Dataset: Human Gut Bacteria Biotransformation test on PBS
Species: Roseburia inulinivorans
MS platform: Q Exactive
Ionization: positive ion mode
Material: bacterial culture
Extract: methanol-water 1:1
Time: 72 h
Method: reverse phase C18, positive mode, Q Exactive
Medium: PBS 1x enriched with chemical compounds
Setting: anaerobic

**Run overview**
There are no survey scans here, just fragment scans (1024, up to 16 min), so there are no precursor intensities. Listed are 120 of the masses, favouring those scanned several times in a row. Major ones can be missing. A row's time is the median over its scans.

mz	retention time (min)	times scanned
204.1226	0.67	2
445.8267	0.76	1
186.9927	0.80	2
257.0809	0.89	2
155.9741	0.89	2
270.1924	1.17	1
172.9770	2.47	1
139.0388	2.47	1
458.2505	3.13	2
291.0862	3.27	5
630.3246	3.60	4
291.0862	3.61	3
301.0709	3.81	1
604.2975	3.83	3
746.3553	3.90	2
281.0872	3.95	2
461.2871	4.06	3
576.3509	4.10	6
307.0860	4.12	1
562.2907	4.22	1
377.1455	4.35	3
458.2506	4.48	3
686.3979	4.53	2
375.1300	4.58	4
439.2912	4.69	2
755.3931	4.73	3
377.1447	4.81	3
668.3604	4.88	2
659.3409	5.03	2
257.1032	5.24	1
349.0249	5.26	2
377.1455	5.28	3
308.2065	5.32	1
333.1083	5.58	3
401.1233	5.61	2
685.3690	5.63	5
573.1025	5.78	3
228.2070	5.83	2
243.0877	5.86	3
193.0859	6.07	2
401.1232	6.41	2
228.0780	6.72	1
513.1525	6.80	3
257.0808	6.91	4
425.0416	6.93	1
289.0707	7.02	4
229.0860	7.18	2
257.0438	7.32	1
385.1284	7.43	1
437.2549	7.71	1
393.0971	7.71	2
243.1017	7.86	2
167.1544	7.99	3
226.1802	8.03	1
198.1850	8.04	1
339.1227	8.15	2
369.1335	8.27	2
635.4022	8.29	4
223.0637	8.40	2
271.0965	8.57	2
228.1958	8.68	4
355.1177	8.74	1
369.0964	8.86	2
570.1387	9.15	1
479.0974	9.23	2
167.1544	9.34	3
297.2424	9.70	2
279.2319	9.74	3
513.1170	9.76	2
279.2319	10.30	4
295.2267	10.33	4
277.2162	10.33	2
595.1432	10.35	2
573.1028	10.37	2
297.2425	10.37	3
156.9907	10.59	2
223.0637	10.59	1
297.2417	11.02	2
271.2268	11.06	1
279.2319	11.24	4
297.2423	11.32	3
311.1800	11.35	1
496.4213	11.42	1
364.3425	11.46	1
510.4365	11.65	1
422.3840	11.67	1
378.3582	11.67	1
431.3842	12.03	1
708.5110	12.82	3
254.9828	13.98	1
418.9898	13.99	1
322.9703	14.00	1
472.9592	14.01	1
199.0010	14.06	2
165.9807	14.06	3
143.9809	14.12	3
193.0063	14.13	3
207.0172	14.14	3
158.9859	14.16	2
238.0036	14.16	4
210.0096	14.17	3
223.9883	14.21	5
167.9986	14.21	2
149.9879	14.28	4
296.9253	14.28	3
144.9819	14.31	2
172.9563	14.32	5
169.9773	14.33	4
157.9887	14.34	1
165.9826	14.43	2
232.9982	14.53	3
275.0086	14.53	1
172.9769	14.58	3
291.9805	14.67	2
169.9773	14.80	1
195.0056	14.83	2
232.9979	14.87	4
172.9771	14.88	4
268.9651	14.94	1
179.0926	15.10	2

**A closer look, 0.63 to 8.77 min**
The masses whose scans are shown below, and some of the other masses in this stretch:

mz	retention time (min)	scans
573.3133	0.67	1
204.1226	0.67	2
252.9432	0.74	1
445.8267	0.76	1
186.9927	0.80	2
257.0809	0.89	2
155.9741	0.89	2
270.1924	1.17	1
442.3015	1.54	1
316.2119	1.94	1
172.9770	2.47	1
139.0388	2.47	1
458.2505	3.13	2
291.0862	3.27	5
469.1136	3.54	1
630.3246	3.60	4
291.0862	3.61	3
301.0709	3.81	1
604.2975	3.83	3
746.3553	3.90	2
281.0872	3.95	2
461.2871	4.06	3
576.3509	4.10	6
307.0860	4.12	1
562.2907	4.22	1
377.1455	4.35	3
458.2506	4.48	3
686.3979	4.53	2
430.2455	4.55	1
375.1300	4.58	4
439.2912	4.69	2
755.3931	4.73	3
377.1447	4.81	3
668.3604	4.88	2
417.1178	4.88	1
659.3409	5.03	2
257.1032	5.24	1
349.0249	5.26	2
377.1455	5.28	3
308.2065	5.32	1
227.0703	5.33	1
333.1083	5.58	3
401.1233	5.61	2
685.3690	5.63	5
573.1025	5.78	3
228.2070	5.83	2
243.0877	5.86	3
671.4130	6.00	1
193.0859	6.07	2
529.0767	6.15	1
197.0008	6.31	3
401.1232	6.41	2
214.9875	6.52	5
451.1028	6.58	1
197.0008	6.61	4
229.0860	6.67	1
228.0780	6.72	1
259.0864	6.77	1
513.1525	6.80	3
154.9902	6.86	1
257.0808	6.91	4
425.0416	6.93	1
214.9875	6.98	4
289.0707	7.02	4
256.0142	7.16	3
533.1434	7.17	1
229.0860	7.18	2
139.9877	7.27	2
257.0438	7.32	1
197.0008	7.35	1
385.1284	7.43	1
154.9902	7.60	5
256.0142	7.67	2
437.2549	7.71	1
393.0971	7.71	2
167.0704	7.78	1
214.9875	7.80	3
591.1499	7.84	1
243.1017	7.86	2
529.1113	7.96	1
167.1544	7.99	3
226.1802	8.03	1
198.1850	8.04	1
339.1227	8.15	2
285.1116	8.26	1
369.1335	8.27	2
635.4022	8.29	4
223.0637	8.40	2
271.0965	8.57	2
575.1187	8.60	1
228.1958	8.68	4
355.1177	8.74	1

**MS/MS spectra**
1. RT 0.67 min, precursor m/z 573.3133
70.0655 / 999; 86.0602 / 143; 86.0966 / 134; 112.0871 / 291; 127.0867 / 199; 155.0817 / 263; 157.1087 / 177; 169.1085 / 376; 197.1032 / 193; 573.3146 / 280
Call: Tentatively NC(N)=NCCCC(N)C(=O)NCC(=O)N1CCCC1C(=O)NC(Cc1ccccc1)C(=O)N1CCCC1C(=O)O or a related isomer (C27H40N8O6, [M+H]+). (p = 0.51).
Fragment ions: 70.0655 C4H8N+ | 86.0602 C4H8NO+ | 86.0966 C5H12N+ | 112.0871 C5H10N3+ | 127.0867 C6H11N2O+ | 155.0817 C7H11N2O2+ | 157.1087 C6H13N4O+ | 169.1085 C7H13N4O+ | 197.1032 C8H13N4O2+ | 573.3146 C27H41N8O6+ precursor
Chance of each structure for C27H40N8O6 [M+H]+: 0.24 NC(N)=NCCCC(N)C(=O)NCC(=O)N1CCCC1C(=O)NC(Cc1ccccc1)C(=O)N1CCCC1C(=O)O | 0.76 not listed

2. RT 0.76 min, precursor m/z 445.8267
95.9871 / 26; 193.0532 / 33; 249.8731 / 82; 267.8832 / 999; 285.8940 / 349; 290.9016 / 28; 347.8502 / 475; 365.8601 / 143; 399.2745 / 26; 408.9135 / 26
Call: Reads as inorganic or metal-containing ion. (p = 0.80)

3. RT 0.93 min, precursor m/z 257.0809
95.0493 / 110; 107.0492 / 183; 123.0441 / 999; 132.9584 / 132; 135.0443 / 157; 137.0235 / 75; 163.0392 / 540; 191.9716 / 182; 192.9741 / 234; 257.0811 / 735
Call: [M+H]+ of C15H12O4, probably Dihydrodaidzein, O=C1c2ccc(O)cc2OCC1c1ccc(O)cc1. (p = 0.84).
Fragment ions: 95.0493 C6H7O+ (loss of C9H6O3) | 107.0492 C7H7O+ (loss of C8H6O3) | 123.0441 C7H7O2+ (loss of C8H6O2) | 135.0443 C8H7O2+ (loss of C7H6O2) | 137.0235 C7H5O3+ (loss of C8H8O) | 163.0392 C9H7O3+ (loss of C6H6O) | 257.0811 C15H13O4+ precursor
Chance of each structure for C15H12O4 [M+H]+: 0.84 Dihydrodaidzein, O=C1c2ccc(O)cc2OCC1c1ccc(O)cc1 | 0.03 4,6-dihydroxy-2-(4-hydroxyphenyl)-2,3-dihydroinden-1-one, O=C1c2cc(O)cc(O)c2CC1c1ccc(O)cc1 | 0.13 not listed

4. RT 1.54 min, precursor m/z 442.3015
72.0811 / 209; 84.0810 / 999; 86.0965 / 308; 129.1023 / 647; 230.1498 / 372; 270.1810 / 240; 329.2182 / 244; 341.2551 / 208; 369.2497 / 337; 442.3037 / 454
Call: Not annotated.

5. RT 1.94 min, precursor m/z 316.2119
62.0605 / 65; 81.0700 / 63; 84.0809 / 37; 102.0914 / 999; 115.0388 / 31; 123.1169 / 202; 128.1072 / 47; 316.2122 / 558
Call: Likely formula C16H29NO5 ([M+H]+, ion C16H30NO5+). (p = 0.90).
Fragment ions: 62.0605 C2H8NO+ | 81.0700 C6H9+ | 102.0914 C5H12NO+ | 123.1169 C9H15+ (loss of C7H15NO5) | 128.1072 C7H14NO+ (loss of C9H16O4) | 316.2122 C16H30NO5+ precursor
Chance of each structure for C16H29NO5 [M+H]+: 0.11 COC(=O)CCC(=O)OCCN1C(C)(C)CC(O)CC1(C)C | 0.03 CC1(C)CC(OC(=O)CCCC(=O)O)CC(C)(C)N1CCO (in silico) | 0.03 COC(=O)CCC(=O)OC1CC(C)(C)N(CCO)C(C)(C)C1 (in silico) | 0.83 not listed

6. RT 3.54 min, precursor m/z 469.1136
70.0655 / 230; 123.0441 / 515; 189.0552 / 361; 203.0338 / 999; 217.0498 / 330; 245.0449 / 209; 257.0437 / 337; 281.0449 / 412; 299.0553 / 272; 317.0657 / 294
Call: No confident match or formula.

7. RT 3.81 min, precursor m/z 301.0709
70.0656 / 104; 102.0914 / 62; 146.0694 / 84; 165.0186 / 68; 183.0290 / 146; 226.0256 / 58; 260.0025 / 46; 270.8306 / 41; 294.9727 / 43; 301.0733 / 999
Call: No annotation.

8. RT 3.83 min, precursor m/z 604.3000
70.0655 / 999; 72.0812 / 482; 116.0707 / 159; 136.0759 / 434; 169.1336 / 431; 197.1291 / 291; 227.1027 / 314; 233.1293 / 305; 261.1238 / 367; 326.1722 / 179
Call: Likely beta-casochemotide-1, CC(C)C(NC(=O)C1CCCN1C(=O)C(N)Cc1ccc(O)cc1)C(=O)NC(CCC(=O)O)C(=O)N1CCCC1C(=O)O or a close isomer (C29H41N5O9, [M+H]+). (p = 0.76). Class: Polypeptides.
Fragment ions: 70.0655 C4H8N+ | 72.0812 C4H10N+ | 116.0707 C5H10NO2+ | 136.0759 C8H10NO+ | 169.1336 C9H17N2O+ | 197.1291 C10H17N2O2+ | 227.1027 C10H15N2O4+ | 233.1293 C13H17N2O2+ | 261.1238 C14H17N2O3+ | 326.1722 C15H24N3O5+

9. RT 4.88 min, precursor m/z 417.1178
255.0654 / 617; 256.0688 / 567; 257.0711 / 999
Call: The ion is C21H21O9+. Much of the strong signal is not assigned to this ion.

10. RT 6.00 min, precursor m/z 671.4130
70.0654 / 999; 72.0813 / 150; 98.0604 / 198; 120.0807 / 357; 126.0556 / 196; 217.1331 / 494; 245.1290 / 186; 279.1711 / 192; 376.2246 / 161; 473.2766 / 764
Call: Tentatively CC(C)CC(NC(=O)C(Cc1ccccc1)NC(=O)C1CCCN1C(=O)C1CCCN1C(=O)C(NC(=O)C(N)C(C)C)C(C)C)C(=O)O or a related isomer (C35H54N6O7, [M+H]+). (p = 0.60). Class: Polypeptides.
Fragment ions: 70.0654 C4H8N+ | 72.0813 C4H10N+ | 98.0604 C5H8NO+ | 120.0807 C8H10N+ | 126.0556 C6H8NO2+ | 217.1331 C13H17N2O+ | 245.1290 C14H17N2O2+ | 279.1711 C15H23N2O3+ | 376.2246 C22H32O5+• | 473.2766 C25H37N4O5+ (loss of C10H18N2O2)

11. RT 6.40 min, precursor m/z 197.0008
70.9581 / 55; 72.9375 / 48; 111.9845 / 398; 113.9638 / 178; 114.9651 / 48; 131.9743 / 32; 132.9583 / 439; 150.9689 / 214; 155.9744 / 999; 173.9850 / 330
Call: Reads as inorganic or metal-containing ion. (p = 0.80)

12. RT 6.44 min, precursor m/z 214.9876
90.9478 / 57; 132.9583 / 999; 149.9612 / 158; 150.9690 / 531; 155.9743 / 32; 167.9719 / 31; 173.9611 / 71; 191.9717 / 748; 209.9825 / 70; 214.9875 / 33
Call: Reads as inorganic or metal-containing ion. (p = 0.80)

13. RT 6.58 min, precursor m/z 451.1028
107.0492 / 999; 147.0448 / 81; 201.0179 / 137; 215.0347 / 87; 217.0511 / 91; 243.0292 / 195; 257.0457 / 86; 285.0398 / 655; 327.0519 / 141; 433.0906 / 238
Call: Likely formula C24H18O9 ([M+H]+, ion C24H19O9+). (p = 0.87).
Fragment ions: 107.0492 C7H7O+ | 147.0448 C9H7O2+ | 215.0347 C12H7O4+ | 243.0292 C13H7O5+ | 257.0457 C14H9O5+ (loss of C10H10O4) | 285.0398 C15H9O6+ (loss of C9H10O3)

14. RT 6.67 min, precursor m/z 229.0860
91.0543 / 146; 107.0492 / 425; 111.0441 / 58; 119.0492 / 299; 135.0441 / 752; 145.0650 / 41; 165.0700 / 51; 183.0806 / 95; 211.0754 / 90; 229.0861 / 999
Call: [M+H]+ of C14H12O3, probably O=C1C=C(C=Cc2ccc(O)cc2)C=C(O)C1. (p = 0.75). Class: Stilbenes.
Fragment ions: 91.0543 C7H7+ benzyl/tropylium | 107.0492 C7H7O+ (loss of C7H6O2) | 111.0441 C6H7O2+ (loss of C8H6O) | 119.0492 C8H7O+ (loss of C6H6O2) | 135.0441 C8H7O2+ (loss of C6H6O) | 145.0650 C10H9O+ (loss of C4H4O2) | 165.0700 C13H9+ (loss of CH2O2 + H2O) | 183.0806 C13H11O+ (loss of CH2O2) | 211.0754 C14H11O2+ (loss of H2O) | 229.0861 C14H13O3+ precursor
Chance of each structure for C14H12O3 [M+H]+: 0.75 O=C1C=C(C=Cc2ccc(O)cc2)C=C(O)C1 | 0.25 not listed

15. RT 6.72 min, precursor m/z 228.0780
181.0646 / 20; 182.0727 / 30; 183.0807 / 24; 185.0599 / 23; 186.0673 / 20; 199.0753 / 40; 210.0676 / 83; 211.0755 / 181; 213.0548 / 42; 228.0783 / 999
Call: Likely calcium adduct ion: CaC8H16N2O3+. (p = 0.89)

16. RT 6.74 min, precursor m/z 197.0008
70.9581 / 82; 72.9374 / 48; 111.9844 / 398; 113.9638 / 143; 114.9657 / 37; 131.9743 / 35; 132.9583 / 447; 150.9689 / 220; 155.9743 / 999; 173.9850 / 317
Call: Reads as inorganic or metal-containing ion. (p = 0.80)

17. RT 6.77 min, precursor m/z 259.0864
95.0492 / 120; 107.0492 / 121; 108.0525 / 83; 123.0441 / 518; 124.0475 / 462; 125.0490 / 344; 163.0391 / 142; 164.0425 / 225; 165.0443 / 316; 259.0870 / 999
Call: No annotation.

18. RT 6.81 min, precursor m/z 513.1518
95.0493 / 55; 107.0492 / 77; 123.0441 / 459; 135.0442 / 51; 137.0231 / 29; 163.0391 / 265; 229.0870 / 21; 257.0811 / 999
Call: Possibly a dimer of the ion at 257.0811. Ranked ion formulas (unconfirmed): C28H26NaO8+, score 0.46.

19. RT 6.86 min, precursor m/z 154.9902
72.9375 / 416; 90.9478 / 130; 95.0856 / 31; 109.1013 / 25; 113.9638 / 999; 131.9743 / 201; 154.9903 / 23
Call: Reads as inorganic or metal-containing ion. (p = 0.80)

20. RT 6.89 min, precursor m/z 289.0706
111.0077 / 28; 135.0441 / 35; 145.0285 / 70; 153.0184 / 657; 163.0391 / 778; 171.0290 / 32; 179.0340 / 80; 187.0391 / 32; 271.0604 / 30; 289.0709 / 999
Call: Likely Eriodictyol, O=C1CC(c2ccc(O)c(O)c2)Oc2cc(O)cc(O)c21 or a close isomer (C15H12O6, [M+H]+). (p = 0.89). Class: Linear 1,3-diarylpropanoids.
Fragment ions: 135.0441 C8H7O2+ (loss of C7H6O4) | 145.0285 C9H5O2+ (loss of C6H8O4) | 153.0184 C7H5O4+ (loss of C8H8O2) | 163.0391 C9H7O3+ (loss of C6H6O3) | 171.0290 C7H7O5+ (loss of C8H6O) | 179.0340 C9H7O4+ (loss of C6H6O2) | 187.0391 C11H7O3+ (loss of C4H6O3) | 289.0709 C15H13O6+ precursor
Chance of each structure for C15H12O6 [M+H]+: 0.47 Eriodictyol, O=C1CC(c2ccc(O)c(O)c2)Oc2cc(O)cc(O)c21 | 0.22 2',3,4,4',6'-pentahydroxychalcone, O=C(C=Cc1ccc(O)c(O)c1)c1c(O)cc(O)cc1O | 0.31 not listed

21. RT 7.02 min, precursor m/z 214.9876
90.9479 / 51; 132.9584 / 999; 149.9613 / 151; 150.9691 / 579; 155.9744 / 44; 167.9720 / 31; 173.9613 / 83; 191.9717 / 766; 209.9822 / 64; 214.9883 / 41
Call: Reads as inorganic or metal-containing ion. (p = 0.80)

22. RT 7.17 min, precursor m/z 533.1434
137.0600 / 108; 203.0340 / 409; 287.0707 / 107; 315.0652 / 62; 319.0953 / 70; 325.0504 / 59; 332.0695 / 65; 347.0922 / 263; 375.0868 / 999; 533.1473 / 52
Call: Ion formula probably C25H26KN4O7+. This ion alone may not settle the call. (p = 0.60).
Fragment ions: 137.0600 C8H9O2+ | 287.0707 C19H11O3+ | 332.0695 C18H15KNO3+ | 533.1473 C25H26KN4O7+ precursor

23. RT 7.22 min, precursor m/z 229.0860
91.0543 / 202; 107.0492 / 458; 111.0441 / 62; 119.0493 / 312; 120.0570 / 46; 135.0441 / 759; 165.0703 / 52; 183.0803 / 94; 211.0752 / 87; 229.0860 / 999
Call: [M+H]+ of C14H12O3, probably O=C1C=C(C=Cc2ccc(O)cc2)C=C(O)C1. (p = 0.75). Class: Stilbenes.
Fragment ions: 91.0543 C7H7+ benzyl/tropylium | 107.0492 C7H7O+ (loss of C7H6O2) | 111.0441 C6H7O2+ (loss of C8H6O) | 119.0493 C8H7O+ (loss of C6H6O2) | 135.0441 C8H7O2+ (loss of C6H6O) | 165.0703 C13H9+ (loss of CH2O2 + H2O) | 183.0803 C13H11O+ (loss of CH2O2) | 211.0752 C14H11O2+ (loss of H2O) | 229.0860 C14H13O3+ precursor
Chance of each structure for C14H12O3 [M+H]+: 0.75 O=C1C=C(C=Cc2ccc(O)cc2)C=C(O)C1 | 0.25 not listed

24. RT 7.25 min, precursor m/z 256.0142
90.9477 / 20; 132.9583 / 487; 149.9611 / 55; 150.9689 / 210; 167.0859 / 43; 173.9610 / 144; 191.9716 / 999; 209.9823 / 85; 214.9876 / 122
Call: Reads as inorganic or metal-containing ion. (p = 0.80)

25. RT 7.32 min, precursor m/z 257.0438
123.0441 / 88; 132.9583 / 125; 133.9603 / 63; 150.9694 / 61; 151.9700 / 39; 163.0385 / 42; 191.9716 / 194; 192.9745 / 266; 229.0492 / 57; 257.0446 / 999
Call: Reads as inorganic or metal-containing ion. (p = 0.80)

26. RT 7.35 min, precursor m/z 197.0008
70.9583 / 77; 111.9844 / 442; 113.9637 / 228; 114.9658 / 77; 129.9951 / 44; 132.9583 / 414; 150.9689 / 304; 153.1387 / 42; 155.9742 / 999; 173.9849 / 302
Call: Reads as inorganic or metal-containing ion. (p = 0.80)

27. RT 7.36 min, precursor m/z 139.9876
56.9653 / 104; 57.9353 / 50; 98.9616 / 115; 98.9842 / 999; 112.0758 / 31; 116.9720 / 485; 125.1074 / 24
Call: Reads as inorganic or metal-containing ion. (p = 0.80)

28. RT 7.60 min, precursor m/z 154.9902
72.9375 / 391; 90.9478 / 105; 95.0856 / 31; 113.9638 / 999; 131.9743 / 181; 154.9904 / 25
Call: Reads as inorganic or metal-containing ion. (p = 0.80)

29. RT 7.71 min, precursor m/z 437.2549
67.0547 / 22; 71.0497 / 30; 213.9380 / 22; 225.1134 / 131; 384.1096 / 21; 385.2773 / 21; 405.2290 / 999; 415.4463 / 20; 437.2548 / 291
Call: Likely formula C25H32N4O3 ([M+H]+, ion C25H33N4O3+). (p = 0.83).
Fragment ions: 225.1134 C13H13N4+ | 405.2290 C24H29N4O2+ (loss of CH4O) | 437.2548 C25H33N4O3+ precursor

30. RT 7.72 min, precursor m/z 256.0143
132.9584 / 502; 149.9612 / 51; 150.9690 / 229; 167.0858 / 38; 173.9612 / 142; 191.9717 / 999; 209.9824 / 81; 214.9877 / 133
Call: Reads as inorganic or metal-containing ion. (p = 0.80)

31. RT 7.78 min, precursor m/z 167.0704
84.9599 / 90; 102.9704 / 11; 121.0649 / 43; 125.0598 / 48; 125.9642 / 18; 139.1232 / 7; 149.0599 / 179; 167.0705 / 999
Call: [M+H]+ of C9H10O3, probably Paeonol, COc1ccc(C(C)=O)c(O)c1. (p = 0.80). Class: Organooxygen compounds.
Fragment ions: 121.0649 C8H9O+ (loss of CH2O2) | 125.0598 C7H9O2+ (loss of C2H2O) | 149.0599 C9H9O2+ (loss of H2O) | 167.0705 C9H11O3+ precursor
Chance of each structure for C9H10O3 [M+H]+: 0.80 Paeonol, COc1ccc(C(C)=O)c(O)c1 | 0.05 2'-Hydroxy-5'-methoxyacetophenone, COc1ccc(O)c(C(C)=O)c1 | 0.03 COc1cccc(O)c1C(C)=O | 0.12 not listed

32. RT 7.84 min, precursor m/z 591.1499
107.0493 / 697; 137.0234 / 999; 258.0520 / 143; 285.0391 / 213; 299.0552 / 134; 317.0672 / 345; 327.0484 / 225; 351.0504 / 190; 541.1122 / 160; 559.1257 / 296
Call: Ion formula probably C31H27O12+. (p = 0.64).
Fragment ions: 107.0493 C7H7O+ | 137.0234 C7H5O3+ | 258.0520 C14H10O5+• | 285.0391 C15H9O6+ | 299.0552 C16H11O6+ | 351.0504 C19H11O7+ | 541.1122 C30H21O10+ | 559.1257 C30H23O11+ (loss of CH4O)

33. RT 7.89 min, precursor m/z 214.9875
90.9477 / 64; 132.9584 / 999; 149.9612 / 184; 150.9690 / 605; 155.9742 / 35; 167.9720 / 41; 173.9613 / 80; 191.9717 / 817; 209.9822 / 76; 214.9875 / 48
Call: Reads as inorganic or metal-containing ion. (p = 0.80)

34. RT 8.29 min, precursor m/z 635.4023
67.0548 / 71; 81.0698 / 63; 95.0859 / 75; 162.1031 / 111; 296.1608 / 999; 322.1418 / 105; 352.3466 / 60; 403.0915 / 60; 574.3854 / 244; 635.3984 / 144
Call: Not annotated.

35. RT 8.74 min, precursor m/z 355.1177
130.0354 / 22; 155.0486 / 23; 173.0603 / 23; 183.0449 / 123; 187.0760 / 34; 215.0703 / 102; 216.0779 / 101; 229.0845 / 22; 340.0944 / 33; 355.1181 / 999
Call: Likely formula C20H18O6 ([M+H]+, ion C20H19O6+). (p = 0.88).
Fragment ions: 155.0486 C11H7O+ | 173.0603 C11H9O2+ (loss of C9H10O4) | 183.0449 C12H7O2+ (loss of C8H12O4) | 187.0760 C12H11O2+ (loss of C8H8O4) | 215.0703 C13H11O3+ (loss of C7H8O3) | 216.0779 C13H12O3+• | 340.0944 C19H16O6+• | 355.1181 C20H19O6+ precursor

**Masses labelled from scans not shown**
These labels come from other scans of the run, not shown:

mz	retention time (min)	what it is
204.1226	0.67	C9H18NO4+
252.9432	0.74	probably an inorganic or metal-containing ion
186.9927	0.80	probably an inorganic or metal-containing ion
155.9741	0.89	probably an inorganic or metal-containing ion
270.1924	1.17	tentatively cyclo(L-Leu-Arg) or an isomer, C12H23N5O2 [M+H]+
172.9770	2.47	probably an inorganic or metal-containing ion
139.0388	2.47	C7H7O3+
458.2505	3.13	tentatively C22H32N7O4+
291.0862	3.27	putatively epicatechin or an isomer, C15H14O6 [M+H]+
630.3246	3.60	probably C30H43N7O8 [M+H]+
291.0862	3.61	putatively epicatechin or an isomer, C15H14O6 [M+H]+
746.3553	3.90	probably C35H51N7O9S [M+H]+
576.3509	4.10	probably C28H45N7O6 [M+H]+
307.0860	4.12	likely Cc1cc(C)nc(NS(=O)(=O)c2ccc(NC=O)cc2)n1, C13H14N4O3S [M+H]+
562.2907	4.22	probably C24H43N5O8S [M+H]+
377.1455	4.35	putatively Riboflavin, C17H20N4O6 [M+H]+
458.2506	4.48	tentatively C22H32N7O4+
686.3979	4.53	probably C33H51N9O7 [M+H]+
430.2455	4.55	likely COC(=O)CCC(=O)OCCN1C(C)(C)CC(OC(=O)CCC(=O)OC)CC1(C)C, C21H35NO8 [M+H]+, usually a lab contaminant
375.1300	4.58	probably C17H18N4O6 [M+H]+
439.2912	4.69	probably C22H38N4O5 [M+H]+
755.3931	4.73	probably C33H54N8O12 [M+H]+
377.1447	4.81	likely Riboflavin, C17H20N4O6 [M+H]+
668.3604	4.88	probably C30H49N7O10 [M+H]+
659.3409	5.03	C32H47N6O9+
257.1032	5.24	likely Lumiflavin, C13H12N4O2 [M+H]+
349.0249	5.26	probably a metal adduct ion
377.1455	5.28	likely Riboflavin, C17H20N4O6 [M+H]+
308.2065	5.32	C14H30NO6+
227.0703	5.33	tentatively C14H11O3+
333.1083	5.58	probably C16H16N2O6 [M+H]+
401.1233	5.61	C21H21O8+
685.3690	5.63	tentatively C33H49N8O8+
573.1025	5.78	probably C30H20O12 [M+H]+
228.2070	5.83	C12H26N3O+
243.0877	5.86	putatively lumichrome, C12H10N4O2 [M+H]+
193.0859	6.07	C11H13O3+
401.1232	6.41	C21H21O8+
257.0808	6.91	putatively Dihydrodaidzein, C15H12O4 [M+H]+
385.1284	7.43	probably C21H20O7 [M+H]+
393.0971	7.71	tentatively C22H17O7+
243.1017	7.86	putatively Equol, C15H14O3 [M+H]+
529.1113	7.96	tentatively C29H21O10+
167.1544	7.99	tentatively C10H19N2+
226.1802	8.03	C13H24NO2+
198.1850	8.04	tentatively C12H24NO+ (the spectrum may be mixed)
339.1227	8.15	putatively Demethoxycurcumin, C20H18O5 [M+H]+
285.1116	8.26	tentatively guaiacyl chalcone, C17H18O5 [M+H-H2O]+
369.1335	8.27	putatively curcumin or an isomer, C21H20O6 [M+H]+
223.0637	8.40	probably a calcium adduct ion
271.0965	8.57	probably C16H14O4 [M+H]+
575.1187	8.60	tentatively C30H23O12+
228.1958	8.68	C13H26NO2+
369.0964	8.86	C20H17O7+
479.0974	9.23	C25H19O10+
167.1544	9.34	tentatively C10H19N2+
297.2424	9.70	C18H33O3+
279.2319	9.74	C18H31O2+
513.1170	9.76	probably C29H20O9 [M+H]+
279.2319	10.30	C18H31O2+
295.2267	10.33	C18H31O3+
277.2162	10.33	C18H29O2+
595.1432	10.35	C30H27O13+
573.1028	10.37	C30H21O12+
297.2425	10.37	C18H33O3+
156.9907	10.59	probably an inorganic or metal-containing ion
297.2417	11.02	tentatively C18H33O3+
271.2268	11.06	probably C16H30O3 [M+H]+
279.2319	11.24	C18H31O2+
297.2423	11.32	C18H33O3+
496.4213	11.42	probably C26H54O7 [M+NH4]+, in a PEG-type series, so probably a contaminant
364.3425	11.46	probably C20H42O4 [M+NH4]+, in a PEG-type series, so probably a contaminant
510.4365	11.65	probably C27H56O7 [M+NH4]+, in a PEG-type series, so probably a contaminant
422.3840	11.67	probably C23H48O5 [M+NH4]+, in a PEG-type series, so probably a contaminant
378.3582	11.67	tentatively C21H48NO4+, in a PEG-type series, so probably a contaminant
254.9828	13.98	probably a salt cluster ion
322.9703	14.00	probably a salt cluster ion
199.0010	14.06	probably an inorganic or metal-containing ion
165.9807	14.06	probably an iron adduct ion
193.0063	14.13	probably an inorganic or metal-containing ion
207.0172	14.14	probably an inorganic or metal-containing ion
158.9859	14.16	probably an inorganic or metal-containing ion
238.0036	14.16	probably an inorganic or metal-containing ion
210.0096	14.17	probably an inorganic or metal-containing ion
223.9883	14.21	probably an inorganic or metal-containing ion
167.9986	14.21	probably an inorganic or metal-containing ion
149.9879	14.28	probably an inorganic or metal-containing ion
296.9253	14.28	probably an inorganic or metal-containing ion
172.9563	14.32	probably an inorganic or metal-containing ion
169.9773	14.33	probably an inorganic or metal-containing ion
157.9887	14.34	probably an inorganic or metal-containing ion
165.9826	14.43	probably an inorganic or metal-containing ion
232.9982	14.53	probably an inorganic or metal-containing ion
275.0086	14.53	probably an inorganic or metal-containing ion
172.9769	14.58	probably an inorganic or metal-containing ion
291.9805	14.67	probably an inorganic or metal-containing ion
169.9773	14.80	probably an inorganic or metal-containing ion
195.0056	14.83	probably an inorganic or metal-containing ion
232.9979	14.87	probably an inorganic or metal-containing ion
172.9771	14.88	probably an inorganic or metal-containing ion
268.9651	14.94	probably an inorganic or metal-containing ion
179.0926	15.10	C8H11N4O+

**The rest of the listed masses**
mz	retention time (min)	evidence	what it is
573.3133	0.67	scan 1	tentatively NC(N)=NCCCC(N)C(=O)NCC(=O)N1CCCC1C(=O)NC(Cc1ccccc1)C(=O)N1CCCC1C(=O)O or an isomer, C27H40N8O6 [M+H]+
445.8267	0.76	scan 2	probably an inorganic or metal-containing ion
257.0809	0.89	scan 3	likely Dihydrodaidzein, C15H12O4 [M+H]+
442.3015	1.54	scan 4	no label
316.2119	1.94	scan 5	probably C16H29NO5 [M+H]+
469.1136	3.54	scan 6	no label
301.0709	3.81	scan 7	no label
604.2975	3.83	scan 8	likely beta-casochemotide-1 or an isomer, C29H41N5O9 [M+H]+
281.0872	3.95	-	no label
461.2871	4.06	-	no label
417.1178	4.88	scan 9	probably C21H21O9+ (the spectrum may be mixed)
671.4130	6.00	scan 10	tentatively CC(C)CC(NC(=O)C(Cc1ccccc1)NC(=O)C1CCCN1C(=O)C1CCCN1C(=O)C(NC(=O)C(N)C(C)C)C(C)C)C(=O)O or an isomer, C35H54N6O7 [M+H]+
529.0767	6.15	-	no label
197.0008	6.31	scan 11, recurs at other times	probably an inorganic or metal-containing ion (perhaps background, or a peak's tail)
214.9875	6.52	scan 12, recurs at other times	probably an inorganic or metal-containing ion (perhaps background, or a peak's tail)
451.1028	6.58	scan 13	probably C24H18O9 [M+H]+
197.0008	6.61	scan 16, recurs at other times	probably an inorganic or metal-containing ion (perhaps background, or a peak's tail)
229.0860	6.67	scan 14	likely O=C1C=C(C=Cc2ccc(O)cc2)C=C(O)C1, C14H12O3 [M+H]+
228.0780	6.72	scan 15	probably a calcium adduct ion
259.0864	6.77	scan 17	no label
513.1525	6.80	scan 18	no label
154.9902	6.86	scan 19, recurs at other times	probably an inorganic or metal-containing ion (perhaps background, or a peak's tail)
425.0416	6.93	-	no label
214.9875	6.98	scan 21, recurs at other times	probably an inorganic or metal-containing ion (perhaps background, or a peak's tail)
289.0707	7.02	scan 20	likely Eriodictyol or an isomer, C15H12O6 [M+H]+
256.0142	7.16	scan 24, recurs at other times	probably an inorganic or metal-containing ion (perhaps background, or a peak's tail)
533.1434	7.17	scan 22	tentatively C25H26KN4O7+
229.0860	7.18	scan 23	likely O=C1C=C(C=Cc2ccc(O)cc2)C=C(O)C1, C14H12O3 [M+H]+
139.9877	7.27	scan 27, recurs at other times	probably an inorganic or metal-containing ion (perhaps background, or a peak's tail)
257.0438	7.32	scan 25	probably an inorganic or metal-containing ion
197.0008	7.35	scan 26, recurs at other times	probably an inorganic or metal-containing ion (perhaps background, or a peak's tail)
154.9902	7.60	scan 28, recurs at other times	probably an inorganic or metal-containing ion (perhaps background, or a peak's tail)
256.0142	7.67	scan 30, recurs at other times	probably an inorganic or metal-containing ion (perhaps background, or a peak's tail)
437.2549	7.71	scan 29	probably C25H32N4O3 [M+H]+
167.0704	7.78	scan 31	likely Paeonol, C9H10O3 [M+H]+
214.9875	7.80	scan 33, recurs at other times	probably an inorganic or metal-containing ion (perhaps background, or a peak's tail)
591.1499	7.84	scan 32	tentatively C31H27O12+
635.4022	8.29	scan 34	no label
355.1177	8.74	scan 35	probably C20H18O6 [M+H]+
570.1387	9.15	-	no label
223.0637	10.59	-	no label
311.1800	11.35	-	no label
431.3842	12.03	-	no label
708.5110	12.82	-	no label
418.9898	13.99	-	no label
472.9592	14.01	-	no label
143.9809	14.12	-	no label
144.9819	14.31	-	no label